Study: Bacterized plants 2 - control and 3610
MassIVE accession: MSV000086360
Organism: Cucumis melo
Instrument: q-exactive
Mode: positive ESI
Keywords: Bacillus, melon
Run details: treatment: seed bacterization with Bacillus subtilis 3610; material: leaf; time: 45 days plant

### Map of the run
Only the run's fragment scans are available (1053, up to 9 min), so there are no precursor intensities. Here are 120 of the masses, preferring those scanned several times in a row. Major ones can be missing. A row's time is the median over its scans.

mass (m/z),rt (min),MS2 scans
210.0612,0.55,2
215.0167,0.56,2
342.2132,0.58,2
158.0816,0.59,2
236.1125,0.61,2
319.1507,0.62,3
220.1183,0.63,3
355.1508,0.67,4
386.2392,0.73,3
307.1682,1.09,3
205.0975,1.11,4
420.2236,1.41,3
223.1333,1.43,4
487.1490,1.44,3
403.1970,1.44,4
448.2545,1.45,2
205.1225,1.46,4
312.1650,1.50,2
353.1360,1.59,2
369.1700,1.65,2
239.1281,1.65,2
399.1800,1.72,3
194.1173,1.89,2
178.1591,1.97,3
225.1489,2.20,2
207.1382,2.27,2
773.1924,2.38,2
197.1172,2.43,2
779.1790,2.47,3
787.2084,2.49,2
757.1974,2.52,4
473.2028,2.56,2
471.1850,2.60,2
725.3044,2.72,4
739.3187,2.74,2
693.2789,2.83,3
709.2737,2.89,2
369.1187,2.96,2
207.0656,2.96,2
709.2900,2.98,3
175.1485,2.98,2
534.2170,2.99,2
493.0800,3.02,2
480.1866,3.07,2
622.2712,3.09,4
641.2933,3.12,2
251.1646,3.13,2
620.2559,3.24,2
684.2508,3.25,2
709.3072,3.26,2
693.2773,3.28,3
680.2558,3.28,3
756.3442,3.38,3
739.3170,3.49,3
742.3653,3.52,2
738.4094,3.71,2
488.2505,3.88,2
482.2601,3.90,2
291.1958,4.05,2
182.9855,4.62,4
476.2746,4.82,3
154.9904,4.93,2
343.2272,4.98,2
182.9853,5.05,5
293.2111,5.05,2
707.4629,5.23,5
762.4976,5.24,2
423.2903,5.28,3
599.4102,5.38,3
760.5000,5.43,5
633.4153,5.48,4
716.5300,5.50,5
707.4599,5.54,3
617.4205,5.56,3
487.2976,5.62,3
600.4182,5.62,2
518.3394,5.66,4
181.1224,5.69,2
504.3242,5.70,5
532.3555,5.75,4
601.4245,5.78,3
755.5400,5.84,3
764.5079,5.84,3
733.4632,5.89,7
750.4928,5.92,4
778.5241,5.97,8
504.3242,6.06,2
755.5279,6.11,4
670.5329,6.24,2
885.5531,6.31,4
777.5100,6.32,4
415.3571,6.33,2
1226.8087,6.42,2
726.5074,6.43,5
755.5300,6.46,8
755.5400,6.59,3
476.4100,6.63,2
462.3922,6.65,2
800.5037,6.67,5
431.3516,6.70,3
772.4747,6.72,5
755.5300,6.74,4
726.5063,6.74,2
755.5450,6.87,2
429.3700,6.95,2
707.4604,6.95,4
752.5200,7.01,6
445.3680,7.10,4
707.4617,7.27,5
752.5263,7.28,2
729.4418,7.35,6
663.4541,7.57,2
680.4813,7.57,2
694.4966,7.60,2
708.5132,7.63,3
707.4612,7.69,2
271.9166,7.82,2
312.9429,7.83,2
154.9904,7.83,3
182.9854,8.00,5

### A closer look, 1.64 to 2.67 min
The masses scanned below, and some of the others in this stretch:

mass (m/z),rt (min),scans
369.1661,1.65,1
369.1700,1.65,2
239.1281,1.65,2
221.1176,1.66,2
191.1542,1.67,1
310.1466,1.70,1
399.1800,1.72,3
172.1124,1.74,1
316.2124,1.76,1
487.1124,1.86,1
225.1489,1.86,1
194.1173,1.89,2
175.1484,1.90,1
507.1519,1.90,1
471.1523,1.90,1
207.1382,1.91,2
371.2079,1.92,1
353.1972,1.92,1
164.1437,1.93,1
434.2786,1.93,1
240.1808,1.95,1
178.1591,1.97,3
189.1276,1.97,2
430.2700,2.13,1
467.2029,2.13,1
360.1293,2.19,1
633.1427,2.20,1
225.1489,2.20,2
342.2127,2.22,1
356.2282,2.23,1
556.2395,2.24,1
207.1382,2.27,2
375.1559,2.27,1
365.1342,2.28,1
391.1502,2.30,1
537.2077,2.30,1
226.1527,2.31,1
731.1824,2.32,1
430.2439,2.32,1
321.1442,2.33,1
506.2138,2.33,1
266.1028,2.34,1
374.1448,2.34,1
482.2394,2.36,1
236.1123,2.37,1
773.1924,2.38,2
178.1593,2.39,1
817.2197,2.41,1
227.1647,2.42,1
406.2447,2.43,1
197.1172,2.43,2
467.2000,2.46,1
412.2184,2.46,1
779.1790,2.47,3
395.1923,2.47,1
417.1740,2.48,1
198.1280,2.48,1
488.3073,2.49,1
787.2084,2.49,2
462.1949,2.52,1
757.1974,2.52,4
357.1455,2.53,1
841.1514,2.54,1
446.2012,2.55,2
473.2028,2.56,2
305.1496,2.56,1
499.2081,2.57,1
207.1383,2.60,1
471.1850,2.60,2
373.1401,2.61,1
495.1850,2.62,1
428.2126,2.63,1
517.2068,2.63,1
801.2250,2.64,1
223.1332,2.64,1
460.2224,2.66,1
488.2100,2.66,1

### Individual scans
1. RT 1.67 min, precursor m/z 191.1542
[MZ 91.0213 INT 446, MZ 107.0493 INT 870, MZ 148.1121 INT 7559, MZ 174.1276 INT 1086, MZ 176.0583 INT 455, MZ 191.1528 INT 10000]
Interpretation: Mass differences fit NH3 to 174.1276. Formula candidates: C12H19N2+, score 0.93. If right, neutral C12H18N2, [M+H]+. If C12H19N2+: assigned ions: 174.1276 C12H16N+, 148.1121 C10H14N+.

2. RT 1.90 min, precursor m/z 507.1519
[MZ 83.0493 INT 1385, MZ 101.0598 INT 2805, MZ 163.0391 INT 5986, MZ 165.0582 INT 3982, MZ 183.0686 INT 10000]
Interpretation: Small ions: 101.0598 C5H9O2+, 83.0493 C5H7O+. Formula candidates: C25H23N4O8+, score 0.08.

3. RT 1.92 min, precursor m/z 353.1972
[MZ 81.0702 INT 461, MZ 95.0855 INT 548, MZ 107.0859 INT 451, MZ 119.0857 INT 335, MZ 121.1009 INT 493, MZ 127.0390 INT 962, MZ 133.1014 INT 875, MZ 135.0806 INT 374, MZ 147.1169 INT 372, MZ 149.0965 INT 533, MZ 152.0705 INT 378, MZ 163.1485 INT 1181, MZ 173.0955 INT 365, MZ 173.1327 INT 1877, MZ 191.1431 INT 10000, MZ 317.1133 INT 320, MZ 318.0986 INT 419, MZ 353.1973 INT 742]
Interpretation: Tentative composition C19H29O6+.
Peak formulas, by exact mass:
  81.0702 C6H9+
  95.0855 C7H11+
  107.0859 C8H11+
  121.1009 C9H13+
  127.0390 C6H7O3+
  133.1014 C10H13+
  149.0965 C10H13O+
  163.1485 C12H19+
  173.1327 C13H17+
  191.1431 C13H19O+
  353.1973 C19H29O6+ (precursor)

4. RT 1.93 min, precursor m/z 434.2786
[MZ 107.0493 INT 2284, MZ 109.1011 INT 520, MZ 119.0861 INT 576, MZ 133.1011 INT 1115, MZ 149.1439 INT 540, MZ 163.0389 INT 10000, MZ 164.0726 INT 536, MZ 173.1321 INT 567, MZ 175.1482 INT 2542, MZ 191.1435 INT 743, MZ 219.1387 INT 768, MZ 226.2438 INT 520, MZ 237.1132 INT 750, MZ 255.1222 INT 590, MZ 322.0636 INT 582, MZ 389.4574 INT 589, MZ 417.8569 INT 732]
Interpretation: Small ions: 173.1321 C13H17+, 133.1011 C10H13+, 119.0861 C9H11+, 109.1011 C8H13+, 107.0493 C7H7O+.

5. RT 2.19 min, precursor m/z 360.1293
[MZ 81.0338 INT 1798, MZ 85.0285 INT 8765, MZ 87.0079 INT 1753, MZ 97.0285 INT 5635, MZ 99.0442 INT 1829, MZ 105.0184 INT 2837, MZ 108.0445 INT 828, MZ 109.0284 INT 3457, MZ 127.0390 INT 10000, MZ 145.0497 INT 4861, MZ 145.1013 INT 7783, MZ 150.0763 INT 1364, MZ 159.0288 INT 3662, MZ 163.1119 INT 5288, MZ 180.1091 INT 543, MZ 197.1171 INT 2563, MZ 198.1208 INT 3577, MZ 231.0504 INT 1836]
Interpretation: Tentatively O=C(O)CC(=O)OCC1OC(Oc2ccccc2)C(O)C(O)C1O or a related isomer (C15H18O9, [M+NH4]+).
Peak formulas, by exact mass:
  81.0338 C5H5O+
  85.0285 C4H5O2+
  87.0079 C3H3O3+
  97.0285 C5H5O2+
  99.0442 C5H7O2+
  105.0184 C3H5O4+
  109.0284 C6H5O2+
  127.0390 C6H7O3+
  145.0497 C6H9O4+
  145.1013 C11H13+
  150.0763 C5H12NO4+
  159.0288 C6H7O5+
  163.1119 C11H15O+
  197.1171 C11H17O3+
  231.0504 C9H11O7+

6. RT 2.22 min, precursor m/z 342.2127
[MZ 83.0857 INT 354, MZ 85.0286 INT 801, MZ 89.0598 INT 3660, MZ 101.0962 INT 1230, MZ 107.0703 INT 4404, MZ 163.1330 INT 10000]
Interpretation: [M+NH4]+ of C14H28O8; probably CCCCOCCOCCOC1OC(CO)C(O)C(O)C1O or a near isomer.
Peak formulas, by exact mass:
  85.0286 C4H5O2+
  89.0598 C4H9O2+
  101.0962 C6H13O+
  107.0703 C4H11O3+
  163.1330 C8H19O3+

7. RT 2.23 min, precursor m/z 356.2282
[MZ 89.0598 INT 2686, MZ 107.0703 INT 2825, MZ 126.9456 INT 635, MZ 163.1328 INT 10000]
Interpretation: Tentative composition C15H34NO8+.
Peak formulas, by exact mass:
  89.0598 C4H9O2+
  107.0703 C4H11O3+
  163.1328 C8H19O3+

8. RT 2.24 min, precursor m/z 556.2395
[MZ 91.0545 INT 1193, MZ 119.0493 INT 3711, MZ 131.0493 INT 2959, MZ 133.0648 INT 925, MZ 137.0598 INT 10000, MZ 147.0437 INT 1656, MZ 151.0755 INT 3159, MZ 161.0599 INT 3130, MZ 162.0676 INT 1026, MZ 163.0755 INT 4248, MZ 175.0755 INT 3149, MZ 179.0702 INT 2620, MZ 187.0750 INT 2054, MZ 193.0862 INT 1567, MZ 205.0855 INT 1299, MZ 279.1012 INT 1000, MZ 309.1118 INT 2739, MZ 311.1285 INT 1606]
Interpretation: Tentatively COc1cc(C(OC2OC(CO)C(O)C(O)C2O)C(CO)Oc2ccc(C=CCO)cc2OC)ccc1O or a related isomer (C26H34O12, [M+NH4]+).
Peak formulas, by exact mass:
  91.0545 C7H7+
  119.0493 C8H7O+
  131.0493 C9H7O+
  133.0648 C9H9O+
  137.0598 C8H9O2+
  147.0437 C9H7O2+
  151.0755 C9H11O2+
  161.0599 C10H9O2+
  162.0676 C10H10O2+•
  163.0755 C10H11O2+
  175.0755 C11H11O2+
  179.0702 C10H11O3+
  187.0750 C12H11O2+
  193.0862 C11H13O3+
  205.0855 C12H13O3+
  279.1012 C18H15O3+

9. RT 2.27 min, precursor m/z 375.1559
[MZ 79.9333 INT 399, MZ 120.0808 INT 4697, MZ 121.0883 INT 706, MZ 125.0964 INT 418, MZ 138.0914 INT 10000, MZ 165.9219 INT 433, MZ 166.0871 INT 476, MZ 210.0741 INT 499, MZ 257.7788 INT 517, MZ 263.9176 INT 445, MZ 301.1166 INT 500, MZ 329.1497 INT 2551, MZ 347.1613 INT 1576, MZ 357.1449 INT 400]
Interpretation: Ion C19H23N2O6+, likely [M+H]+ of C19H22N2O6; structure open.
Peak formulas, by exact mass:
  120.0808 C8H10N+
  125.0964 C8H13O+
  138.0914 C8H12NO+
  166.0871 C9H12NO2+
  329.1497 C18H21N2O4+
  347.1613 C18H23N2O5+

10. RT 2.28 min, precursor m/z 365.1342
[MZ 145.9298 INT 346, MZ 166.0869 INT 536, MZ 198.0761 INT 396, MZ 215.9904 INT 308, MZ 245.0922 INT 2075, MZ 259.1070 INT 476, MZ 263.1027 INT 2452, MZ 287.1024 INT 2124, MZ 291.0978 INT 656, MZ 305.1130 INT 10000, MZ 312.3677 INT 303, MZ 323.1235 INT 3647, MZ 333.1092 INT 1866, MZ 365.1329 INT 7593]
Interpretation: Ion C17H21N2O7+, likely [M+H]+ of C17H20N2O7; structure open.
Peak formulas, by exact mass:
  166.0869 C9H12NO2+
  245.0922 C13H13N2O3+
  259.1070 C14H15N2O3+
  263.1027 C13H15N2O4+
  287.1024 C15H15N2O4+
  291.0978 C14H15N2O5+
  305.1130 C15H17N2O5+
  323.1235 C15H19N2O6+
  333.1092 C16H17N2O6+
  365.1329 C17H21N2O7+ (precursor)

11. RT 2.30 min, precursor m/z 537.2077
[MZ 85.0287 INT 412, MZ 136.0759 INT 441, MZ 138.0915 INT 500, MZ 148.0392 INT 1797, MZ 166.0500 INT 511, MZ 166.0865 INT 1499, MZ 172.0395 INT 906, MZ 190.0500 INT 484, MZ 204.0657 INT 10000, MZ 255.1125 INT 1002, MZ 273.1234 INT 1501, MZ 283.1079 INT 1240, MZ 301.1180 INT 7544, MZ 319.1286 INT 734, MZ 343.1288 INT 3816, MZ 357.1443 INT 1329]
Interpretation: Ion C25H33N2O11+, likely [M+H]+ of C25H32N2O11; structure open.
Peak formulas, by exact mass:
  85.0287 C4H5O2+
  136.0759 C8H10NO+
  138.0915 C8H12NO+
  148.0392 C8H6NO2+
  166.0500 C8H8NO3+
  166.0865 C9H12NO2+
  172.0395 C10H6NO2+
  190.0500 C10H8NO3+
  204.0657 C11H10NO3+
  255.1125 C15H15N2O2+
  273.1234 C15H17N2O3+
  283.1079 C16H15N2O3+
  301.1180 C16H17N2O4+
  319.1286 C16H19N2O5+
  343.1288 C18H19N2O5+
  357.1443 C19H21N2O5+

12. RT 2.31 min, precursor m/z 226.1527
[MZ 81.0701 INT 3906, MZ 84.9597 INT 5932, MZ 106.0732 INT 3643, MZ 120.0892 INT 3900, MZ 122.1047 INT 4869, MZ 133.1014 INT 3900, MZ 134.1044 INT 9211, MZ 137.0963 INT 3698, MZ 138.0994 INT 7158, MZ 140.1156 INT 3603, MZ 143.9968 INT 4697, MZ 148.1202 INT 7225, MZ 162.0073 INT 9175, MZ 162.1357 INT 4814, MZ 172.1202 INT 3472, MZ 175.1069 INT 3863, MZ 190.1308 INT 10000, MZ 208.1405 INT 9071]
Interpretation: Ion formula C13H21O3+; adduct and structure open. What was isolated is the M+1 isotope of that ion.

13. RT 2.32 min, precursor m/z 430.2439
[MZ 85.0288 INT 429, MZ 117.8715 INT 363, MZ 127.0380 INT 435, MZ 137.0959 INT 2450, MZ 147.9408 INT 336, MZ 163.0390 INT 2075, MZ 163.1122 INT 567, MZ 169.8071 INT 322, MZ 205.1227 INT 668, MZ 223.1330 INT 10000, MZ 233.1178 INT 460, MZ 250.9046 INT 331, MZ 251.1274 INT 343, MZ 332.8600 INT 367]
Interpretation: Tentative composition C21H36NO8+.
Peak formulas, by exact mass:
  85.0288 C4H5O2+
  137.0959 C9H13O+
  163.0390 C9H7O3+
  163.1122 C11H15O+
  205.1227 C13H17O2+
  223.1330 C13H19O3+
  233.1178 C14H17O3+

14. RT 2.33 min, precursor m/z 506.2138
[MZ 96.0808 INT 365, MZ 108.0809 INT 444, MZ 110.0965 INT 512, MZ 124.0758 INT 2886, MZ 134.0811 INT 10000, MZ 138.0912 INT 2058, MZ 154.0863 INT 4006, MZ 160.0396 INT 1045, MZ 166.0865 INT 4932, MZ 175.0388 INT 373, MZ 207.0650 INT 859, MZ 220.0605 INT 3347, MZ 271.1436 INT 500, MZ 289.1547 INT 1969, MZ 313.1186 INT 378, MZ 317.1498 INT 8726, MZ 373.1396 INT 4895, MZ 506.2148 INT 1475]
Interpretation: Small ions: 154.0863 C8H12NO2+, 138.0912 C8H12NO+, 134.0811 C5H12NO3+, 124.0758 C7H10NO+, 110.0965 C7H12N+. Formula candidates: C24H32N3O9+, score 0.32.

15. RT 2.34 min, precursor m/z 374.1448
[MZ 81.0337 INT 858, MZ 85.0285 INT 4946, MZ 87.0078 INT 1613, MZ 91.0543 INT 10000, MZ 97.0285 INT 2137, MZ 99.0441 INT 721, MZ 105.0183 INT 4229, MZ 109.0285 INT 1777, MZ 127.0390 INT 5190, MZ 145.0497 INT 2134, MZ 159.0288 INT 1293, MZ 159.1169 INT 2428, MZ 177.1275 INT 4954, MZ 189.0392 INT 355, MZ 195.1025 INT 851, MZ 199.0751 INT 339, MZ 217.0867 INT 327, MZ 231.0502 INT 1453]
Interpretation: Tentatively O=C(O)CC(=O)OCC1OC(OCc2ccccc2)C(O)C(O)C1O or a related isomer (C16H20O9, [M+NH4]+).
Peak formulas, by exact mass:
  81.0337 C5H5O+
  85.0285 C4H5O2+
  87.0078 C3H3O3+
  91.0543 C7H7+
  97.0285 C5H5O2+
  99.0441 C5H7O2+
  105.0183 C3H5O4+
  109.0285 C6H5O2+
  127.0390 C6H7O3+
  145.0497 C6H9O4+
  159.0288 C6H7O5+
  159.1169 C12H15+
  177.1275 C12H17O+
  195.1025 C11H15O3+
  231.0502 C9H11O7+

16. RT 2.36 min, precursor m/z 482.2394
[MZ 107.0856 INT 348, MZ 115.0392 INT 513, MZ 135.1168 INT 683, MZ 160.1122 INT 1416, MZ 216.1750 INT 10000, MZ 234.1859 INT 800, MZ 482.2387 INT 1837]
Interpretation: Tentative composition C24H36NO9+.
Peak formulas, by exact mass:
  115.0392 C5H7O3+
  135.1168 C10H15+
  160.1122 C11H14N+
  216.1750 C15H22N+
  234.1859 C15H24NO+
  482.2387 C24H36NO9+ (precursor)

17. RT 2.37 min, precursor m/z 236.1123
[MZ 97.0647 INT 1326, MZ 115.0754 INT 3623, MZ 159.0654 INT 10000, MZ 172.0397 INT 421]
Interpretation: Ion C9H18NO6+, likely [M+NH4]+ of C9H14O6; structure open.
Possible structures for C9H14O6 [M+NH4]+ (probability):
  triacetin, CC(=O)OCC(COC(C)=O)OC(C)=O 0.22
  none of these 0.78
Peak formulas, by exact mass:
  97.0647 C6H9O+
  115.0754 C6H11O2+
  159.0654 C7H11O4+

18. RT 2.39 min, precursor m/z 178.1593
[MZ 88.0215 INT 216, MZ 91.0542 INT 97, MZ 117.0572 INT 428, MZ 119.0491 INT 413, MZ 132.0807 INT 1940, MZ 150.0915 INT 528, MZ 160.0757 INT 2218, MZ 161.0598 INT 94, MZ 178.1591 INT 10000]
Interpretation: Tentative composition C12H20N+. This spectrum alone may not be enough to confirm it.

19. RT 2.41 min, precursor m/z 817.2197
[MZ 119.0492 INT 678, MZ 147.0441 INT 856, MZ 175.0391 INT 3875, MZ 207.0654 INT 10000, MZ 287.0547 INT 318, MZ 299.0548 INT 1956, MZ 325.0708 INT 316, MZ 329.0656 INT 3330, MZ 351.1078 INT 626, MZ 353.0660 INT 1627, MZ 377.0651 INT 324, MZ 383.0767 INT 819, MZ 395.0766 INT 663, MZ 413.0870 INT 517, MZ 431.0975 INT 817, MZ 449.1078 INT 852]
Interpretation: Tentatively 7-O-(6-sinapoylglucosyl)isoorientin, COc1cc(C=CC(=O)OCC2OC(Oc3cc4oc(-c5ccc(O)c(O)c5)cc(=O)c4c(O)c3C3OC(CO)C(O)C(O)C3O)C(O)C(O)C2O)cc(OC)c1O or a related isomer (C38H40O20, [M+H]+).
Possible structures for C38H40O20 [M+H]+ (probability):
  7-O-(6-sinapoylglucosyl)isoorientin, COc1cc(C=CC(=O)OCC2OC(Oc3cc4oc(-c5ccc(O)c(O)c5)cc(=O)c4c(O)c3C3OC(CO)C(O)C(O)C3O)C(O)C(O)C2O)cc(OC)c1O 0.27
  none of these 0.73
Peak formulas, by exact mass:
  119.0492 C8H7O+
  147.0441 C9H7O2+
  175.0391 C10H7O3+
  207.0654 C11H11O4+
  299.0548 C16H11O6+
  329.0656 C17H13O7+
  351.1078 C17H19O8+
  353.0660 C19H13O7+
  383.0767 C20H15O8+
  395.0766 C21H15O8+
  413.0870 C21H17O9+
  431.0975 C21H19O10+
  449.1078 C21H21O11+

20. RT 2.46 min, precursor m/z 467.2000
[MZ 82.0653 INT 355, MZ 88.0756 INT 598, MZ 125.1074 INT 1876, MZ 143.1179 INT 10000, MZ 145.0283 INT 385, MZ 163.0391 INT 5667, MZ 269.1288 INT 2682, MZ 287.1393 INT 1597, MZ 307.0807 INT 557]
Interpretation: Small ions: 143.1179 C7H15N2O+, 125.1074 C7H13N2+, 88.0756 C4H10NO+. Formula candidates: C18H27N8O7+, score 0.09.

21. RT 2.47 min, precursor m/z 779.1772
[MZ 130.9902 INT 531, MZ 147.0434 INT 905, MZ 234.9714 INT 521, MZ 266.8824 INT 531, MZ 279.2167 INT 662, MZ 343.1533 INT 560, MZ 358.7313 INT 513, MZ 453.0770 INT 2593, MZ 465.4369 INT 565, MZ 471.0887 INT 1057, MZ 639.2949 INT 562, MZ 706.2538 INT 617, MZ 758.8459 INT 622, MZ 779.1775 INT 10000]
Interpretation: Tentative composition C36H36NaO18+. This scan alone may not settle the call.

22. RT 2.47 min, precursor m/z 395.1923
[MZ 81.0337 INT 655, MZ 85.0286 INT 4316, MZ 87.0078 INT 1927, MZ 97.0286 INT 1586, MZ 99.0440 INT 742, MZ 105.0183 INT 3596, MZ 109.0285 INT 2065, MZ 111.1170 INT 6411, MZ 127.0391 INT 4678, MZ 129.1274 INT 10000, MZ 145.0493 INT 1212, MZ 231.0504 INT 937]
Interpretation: Ion C17H31O10+, likely [M+H]+ of C17H30O10; structure open. Class: Fatty Acyls.
Peak formulas, by exact mass:
  81.0337 C5H5O+
  85.0286 C4H5O2+
  87.0078 C3H3O3+
  97.0286 C5H5O2+
  99.0440 C5H7O2+
  105.0183 C3H5O4+
  109.0285 C6H5O2+
  111.1170 C8H15+
  127.0391 C6H7O3+
  129.1274 C8H17O+
  145.0493 C6H9O4+

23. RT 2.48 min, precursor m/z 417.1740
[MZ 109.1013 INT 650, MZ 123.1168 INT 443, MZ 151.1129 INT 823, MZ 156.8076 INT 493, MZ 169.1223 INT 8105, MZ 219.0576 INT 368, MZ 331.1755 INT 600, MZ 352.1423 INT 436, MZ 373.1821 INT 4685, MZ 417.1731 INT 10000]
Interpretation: Elutes with scan 22, and the two masses fit one molecule, C17H30O10, as [M+H]+ there and [M+Na]+ here. The ion is then C17H30NaO10+.
Peak formulas, by exact mass:
  109.1013 C8H13+
  123.1168 C9H15+
  151.1129 C10H15O+
  169.1223 C10H17O2+
  331.1755 C16H27O7+
  373.1821 C16H30NaO8+
  417.1731 C17H30NaO10+ (precursor)

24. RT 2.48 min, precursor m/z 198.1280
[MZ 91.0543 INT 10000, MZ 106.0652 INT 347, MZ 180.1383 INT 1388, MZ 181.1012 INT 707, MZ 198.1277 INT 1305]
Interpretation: Ion formula C14H16N+; adduct and structure open.
Peak formulas, by exact mass:
  91.0543 C7H7+
  181.1012 C14H13+
  198.1277 C14H16N+ (precursor)

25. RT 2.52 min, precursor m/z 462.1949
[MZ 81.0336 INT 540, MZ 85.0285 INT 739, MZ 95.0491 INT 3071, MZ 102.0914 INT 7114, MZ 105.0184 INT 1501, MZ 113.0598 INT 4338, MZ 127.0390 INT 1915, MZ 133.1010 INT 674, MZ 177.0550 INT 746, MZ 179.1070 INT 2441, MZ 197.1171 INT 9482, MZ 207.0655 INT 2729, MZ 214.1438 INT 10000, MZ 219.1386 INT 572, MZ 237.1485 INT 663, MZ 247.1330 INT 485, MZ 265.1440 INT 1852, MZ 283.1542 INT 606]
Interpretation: Formula candidates: C24H32NO6S+, score 0.76; C18H33NNaO11+, score 0.22. If C24H32NO6S+: fragments: 283.1542 C15H23O5+, 265.1440 C15H21O4+, 247.1330 C15H19O3+, 237.1485 C14H21O3+, 219.1386 C14H19O2+, 214.1438 C11H20NO3+, 207.0655 C11H11O4+, 197.1171 C11H17O3+, 179.1070 C11H15O2+, 177.0550 C10H9O3+, 133.1010 C10H13+, 127.0390 C6H7O3+, 113.0598 C6H9O2+, 105.0184 C3H5O4+, 102.0914 C5H12NO+, 95.0491 C6H7O+, 85.0285 C4H5O2+, 81.0336 C5H5O+.

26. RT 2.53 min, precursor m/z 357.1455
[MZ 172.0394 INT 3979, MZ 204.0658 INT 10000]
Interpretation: Tentative composition C19H21N2O5+. Another ion of the same compound would help confirm this.
Peak formulas, by exact mass:
  172.0394 C10H6NO2+
  204.0658 C11H10NO3+

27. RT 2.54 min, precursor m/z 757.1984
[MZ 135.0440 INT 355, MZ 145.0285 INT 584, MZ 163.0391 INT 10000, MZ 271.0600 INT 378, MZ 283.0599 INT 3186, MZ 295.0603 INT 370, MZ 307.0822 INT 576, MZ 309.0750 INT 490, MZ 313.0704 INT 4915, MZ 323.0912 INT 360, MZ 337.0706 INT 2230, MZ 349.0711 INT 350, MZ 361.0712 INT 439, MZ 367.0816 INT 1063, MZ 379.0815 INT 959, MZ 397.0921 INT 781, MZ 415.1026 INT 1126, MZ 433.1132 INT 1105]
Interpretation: Tentatively O=C(C=Cc1ccc(O)c(O)c1)OCC1OC(OC2C(c3c(O)cc4oc(-c5ccc(O)cc5)cc(=O)c4c3O)OC(CO)C(O)C2O)C(O)C(O)C1O or a related isomer (C36H36O18, [M+H]+).
Possible structures for C36H36O18 [M+H]+ (probability):
  O=C(C=Cc1ccc(O)c(O)c1)OCC1OC(OC2C(c3c(O)cc4oc(-c5ccc(O)cc5)cc(=O)c4c3O)OC(CO)C(O)C2O)C(O)C(O)C1O 0.23
  Isovitexin 7-O-(6'''-caffeoyl)-glucopyranoside, O=C(C=Cc1ccc(O)c(O)c1)OCC1OC(Oc2cc3oc(-c4ccc(O)cc4)cc(=O)c3c(O)c2C2OC(CO)C(O)C(O)C2O)C(O)C(O)C1O 0.08
  none of these 0.69
Peak formulas, by exact mass:
  145.0285 C9H5O2+
  163.0391 C9H7O3+
  283.0599 C16H11O5+
  307.0822 C15H15O7+
  309.0750 C18H13O5+
  313.0704 C17H13O6+
  337.0706 C19H13O6+
  361.0712 C21H13O6+
  367.0816 C20H15O7+
  379.0815 C21H15O7+
  397.0921 C21H17O8+
  415.1026 C21H19O9+
  433.1132 C21H21O10+

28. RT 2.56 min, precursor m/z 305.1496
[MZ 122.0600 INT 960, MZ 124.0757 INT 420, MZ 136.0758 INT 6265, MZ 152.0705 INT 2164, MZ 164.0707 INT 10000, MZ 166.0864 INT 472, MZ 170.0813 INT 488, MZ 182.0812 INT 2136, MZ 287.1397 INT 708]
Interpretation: Ion formula C16H21N2O4+; adduct and structure open.
Peak formulas, by exact mass:
  122.0600 C7H8NO+
  124.0757 C7H10NO+
  136.0758 C8H10NO+
  152.0705 C8H10NO2+
  164.0707 C9H10NO2+
  166.0864 C9H12NO2+
  170.0813 C8H12NO3+
  182.0812 C9H12NO3+
  287.1397 C16H19N2O3+

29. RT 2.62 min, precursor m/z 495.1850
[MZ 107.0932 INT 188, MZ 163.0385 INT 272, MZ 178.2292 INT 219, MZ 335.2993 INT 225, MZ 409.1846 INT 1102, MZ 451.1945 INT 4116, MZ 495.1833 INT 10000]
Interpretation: Ion C22H32NaO11+, likely [M+Na]+ of C22H32O11; structure open.
Peak formulas, by exact mass:
  163.0385 C9H7O3+
  409.1846 C19H30NaO8+
  451.1945 C21H32NaO9+
  495.1833 C22H32NaO11+ (precursor)

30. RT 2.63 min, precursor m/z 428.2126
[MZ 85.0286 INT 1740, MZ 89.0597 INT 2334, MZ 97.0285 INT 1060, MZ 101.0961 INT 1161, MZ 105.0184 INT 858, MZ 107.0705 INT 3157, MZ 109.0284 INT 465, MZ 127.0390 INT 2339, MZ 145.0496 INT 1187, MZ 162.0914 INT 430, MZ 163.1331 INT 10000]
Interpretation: Ion C17H34NO11+, likely [M+NH4]+ of C17H30O11; structure open.
Possible structures for C17H30O11 [M+NH4]+ (probability):
  CCCCOCCOCCOC1OC(COC(=O)CC(=O)O)C(O)C(O)C1O (in silico) 0.22
  none of these 0.78
Peak formulas, by exact mass:
  85.0286 C4H5O2+
  89.0597 C4H9O2+
  97.0285 C5H5O2+
  101.0961 C6H13O+
  105.0184 C3H5O4+
  107.0705 C4H11O3+
  109.0284 C6H5O2+
  127.0390 C6H7O3+
  145.0496 C6H9O4+
  162.0914 C10H12NO+
  163.1331 C8H19O3+

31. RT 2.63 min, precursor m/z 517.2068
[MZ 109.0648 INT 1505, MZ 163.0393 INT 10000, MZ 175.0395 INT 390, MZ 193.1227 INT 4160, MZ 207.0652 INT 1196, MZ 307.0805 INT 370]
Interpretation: Ion formula C27H33O10+; adduct and structure open.
Peak formulas, by exact mass:
  109.0648 C7H9O+
  163.0393 C9H7O3+
  193.1227 C12H17O2+
  207.0652 C11H11O4+

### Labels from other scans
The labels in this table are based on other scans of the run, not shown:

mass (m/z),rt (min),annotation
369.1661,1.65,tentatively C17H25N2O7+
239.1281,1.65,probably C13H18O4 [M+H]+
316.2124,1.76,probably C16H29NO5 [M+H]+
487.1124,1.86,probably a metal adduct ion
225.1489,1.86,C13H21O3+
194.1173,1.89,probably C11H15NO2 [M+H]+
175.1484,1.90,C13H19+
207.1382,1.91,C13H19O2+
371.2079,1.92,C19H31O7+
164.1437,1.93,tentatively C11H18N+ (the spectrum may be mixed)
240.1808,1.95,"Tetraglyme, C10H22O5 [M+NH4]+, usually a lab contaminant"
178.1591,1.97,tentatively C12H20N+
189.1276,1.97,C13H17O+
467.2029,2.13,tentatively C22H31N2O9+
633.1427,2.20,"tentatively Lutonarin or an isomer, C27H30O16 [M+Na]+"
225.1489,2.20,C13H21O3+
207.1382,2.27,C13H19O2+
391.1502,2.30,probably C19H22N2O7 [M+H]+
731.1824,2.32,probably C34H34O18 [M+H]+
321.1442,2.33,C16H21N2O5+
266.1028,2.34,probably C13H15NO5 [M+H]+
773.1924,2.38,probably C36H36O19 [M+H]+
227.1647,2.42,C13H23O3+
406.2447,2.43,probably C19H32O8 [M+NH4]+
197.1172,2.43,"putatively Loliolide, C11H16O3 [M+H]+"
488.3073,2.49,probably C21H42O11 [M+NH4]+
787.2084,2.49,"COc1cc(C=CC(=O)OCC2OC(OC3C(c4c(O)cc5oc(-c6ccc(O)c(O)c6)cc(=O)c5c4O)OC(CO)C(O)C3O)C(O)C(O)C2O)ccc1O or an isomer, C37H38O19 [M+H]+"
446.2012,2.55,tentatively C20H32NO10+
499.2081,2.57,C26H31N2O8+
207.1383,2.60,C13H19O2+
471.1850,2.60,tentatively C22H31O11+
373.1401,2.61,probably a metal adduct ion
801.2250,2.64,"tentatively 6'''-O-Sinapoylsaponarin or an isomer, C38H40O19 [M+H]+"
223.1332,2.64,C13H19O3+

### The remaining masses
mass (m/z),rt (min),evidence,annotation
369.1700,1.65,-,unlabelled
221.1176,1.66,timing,probably [M+H-H2O]+ of the molecule that gives 239.1281 (C13H18O4)
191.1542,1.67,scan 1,unlabelled
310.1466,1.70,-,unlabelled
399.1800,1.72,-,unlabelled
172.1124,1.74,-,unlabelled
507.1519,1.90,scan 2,unlabelled
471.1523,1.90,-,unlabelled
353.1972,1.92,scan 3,tentatively C19H29O6+
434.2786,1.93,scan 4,unlabelled
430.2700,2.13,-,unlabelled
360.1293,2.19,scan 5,"tentatively O=C(O)CC(=O)OCC1OC(Oc2ccccc2)C(O)C(O)C1O or an isomer, C15H18O9 [M+NH4]+"
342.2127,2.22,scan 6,"likely CCCCOCCOCCOC1OC(CO)C(O)C(O)C1O or an isomer, C14H28O8 [M+NH4]+, usually a lab contaminant"
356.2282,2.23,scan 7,tentatively C15H34NO8+
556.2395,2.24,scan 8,"tentatively COc1cc(C(OC2OC(CO)C(O)C(O)C2O)C(CO)Oc2ccc(C=CCO)cc2OC)ccc1O or an isomer, C26H34O12 [M+NH4]+"
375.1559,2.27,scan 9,probably C19H22N2O6 [M+H]+
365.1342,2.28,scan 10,probably C17H20N2O7 [M+H]+
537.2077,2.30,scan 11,probably C25H32N2O11 [M+H]+
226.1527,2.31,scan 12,perhaps an isotope peak of C13H21O3+
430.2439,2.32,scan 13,tentatively C21H36NO8+
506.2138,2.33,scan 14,unlabelled
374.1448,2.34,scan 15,"tentatively O=C(O)CC(=O)OCC1OC(OCc2ccccc2)C(O)C(O)C1O or an isomer, C16H20O9 [M+NH4]+"
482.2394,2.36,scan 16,tentatively C24H36NO9+
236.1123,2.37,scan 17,probably C9H14O6 [M+NH4]+
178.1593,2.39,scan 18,tentatively C12H20N+
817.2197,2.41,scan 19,"tentatively 7-O-(6-sinapoylglucosyl)isoorientin or an isomer, C38H40O20 [M+H]+"
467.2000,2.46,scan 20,unlabelled
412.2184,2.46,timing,probably [M+NH4]+ of the molecule that gives 395.1923 (C17H30O10)
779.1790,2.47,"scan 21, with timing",probably [M+Na]+ of the molecule that gives 757.1974 (C36H36O18)
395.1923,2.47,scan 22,probably C17H30O10 [M+H]+
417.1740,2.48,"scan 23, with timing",probably [M+Na]+ of the molecule that gives 395.1923 (C17H30O10)
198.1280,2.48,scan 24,C14H16N+
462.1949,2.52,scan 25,unlabelled
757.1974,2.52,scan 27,"tentatively O=C(C=Cc1ccc(O)c(O)c1)OCC1OC(OC2C(c3c(O)cc4oc(-c5ccc(O)cc5)cc(=O)c4c3O)OC(CO)C(O)C2O)C(O)C(O)C1O or an isomer, C36H36O18 [M+H]+"
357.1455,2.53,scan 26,tentatively C19H21N2O5+
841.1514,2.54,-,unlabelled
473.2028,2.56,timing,probably [M+H]+ of the molecule that gives 495.1850 (C22H32O11)
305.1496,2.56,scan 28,C16H21N2O4+
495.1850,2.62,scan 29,probably C22H32O11 [M+Na]+
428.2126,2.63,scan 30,probably C17H30O11 [M+NH4]+
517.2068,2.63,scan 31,C27H33O10+
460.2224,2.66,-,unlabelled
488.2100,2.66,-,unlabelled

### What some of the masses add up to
- At 1.65 min, 2 masses probably come from one molecule, C13H18O4: 239.1281 [M+H]+ and 221.1176 [M+H-H2O]+.
- At 2.47 min, 3 masses probably come from one molecule, C17H30O10: 395.1923 [M+H]+, 417.1740 [M+Na]+ and 412.2184 [M+NH4]+.
- At 2.52 min, 2 masses probably come from one molecule, tentatively O=C(C=Cc1ccc(O)c(O)c1)OCC1OC(OC2C(c3c(O)cc4oc(-c5ccc(O)cc5)cc(=O)c4c3O)OC(CO)C(O)C2O)C(O)C(O)C1O or an isomer (C36H36O18): 757.1974 [M+H]+ and 779.1790 [M+Na]+.
- At 2.62 min, 2 masses probably come from one molecule, C22H32O11: 495.1850 [M+Na]+ and 473.2028 [M+H]+.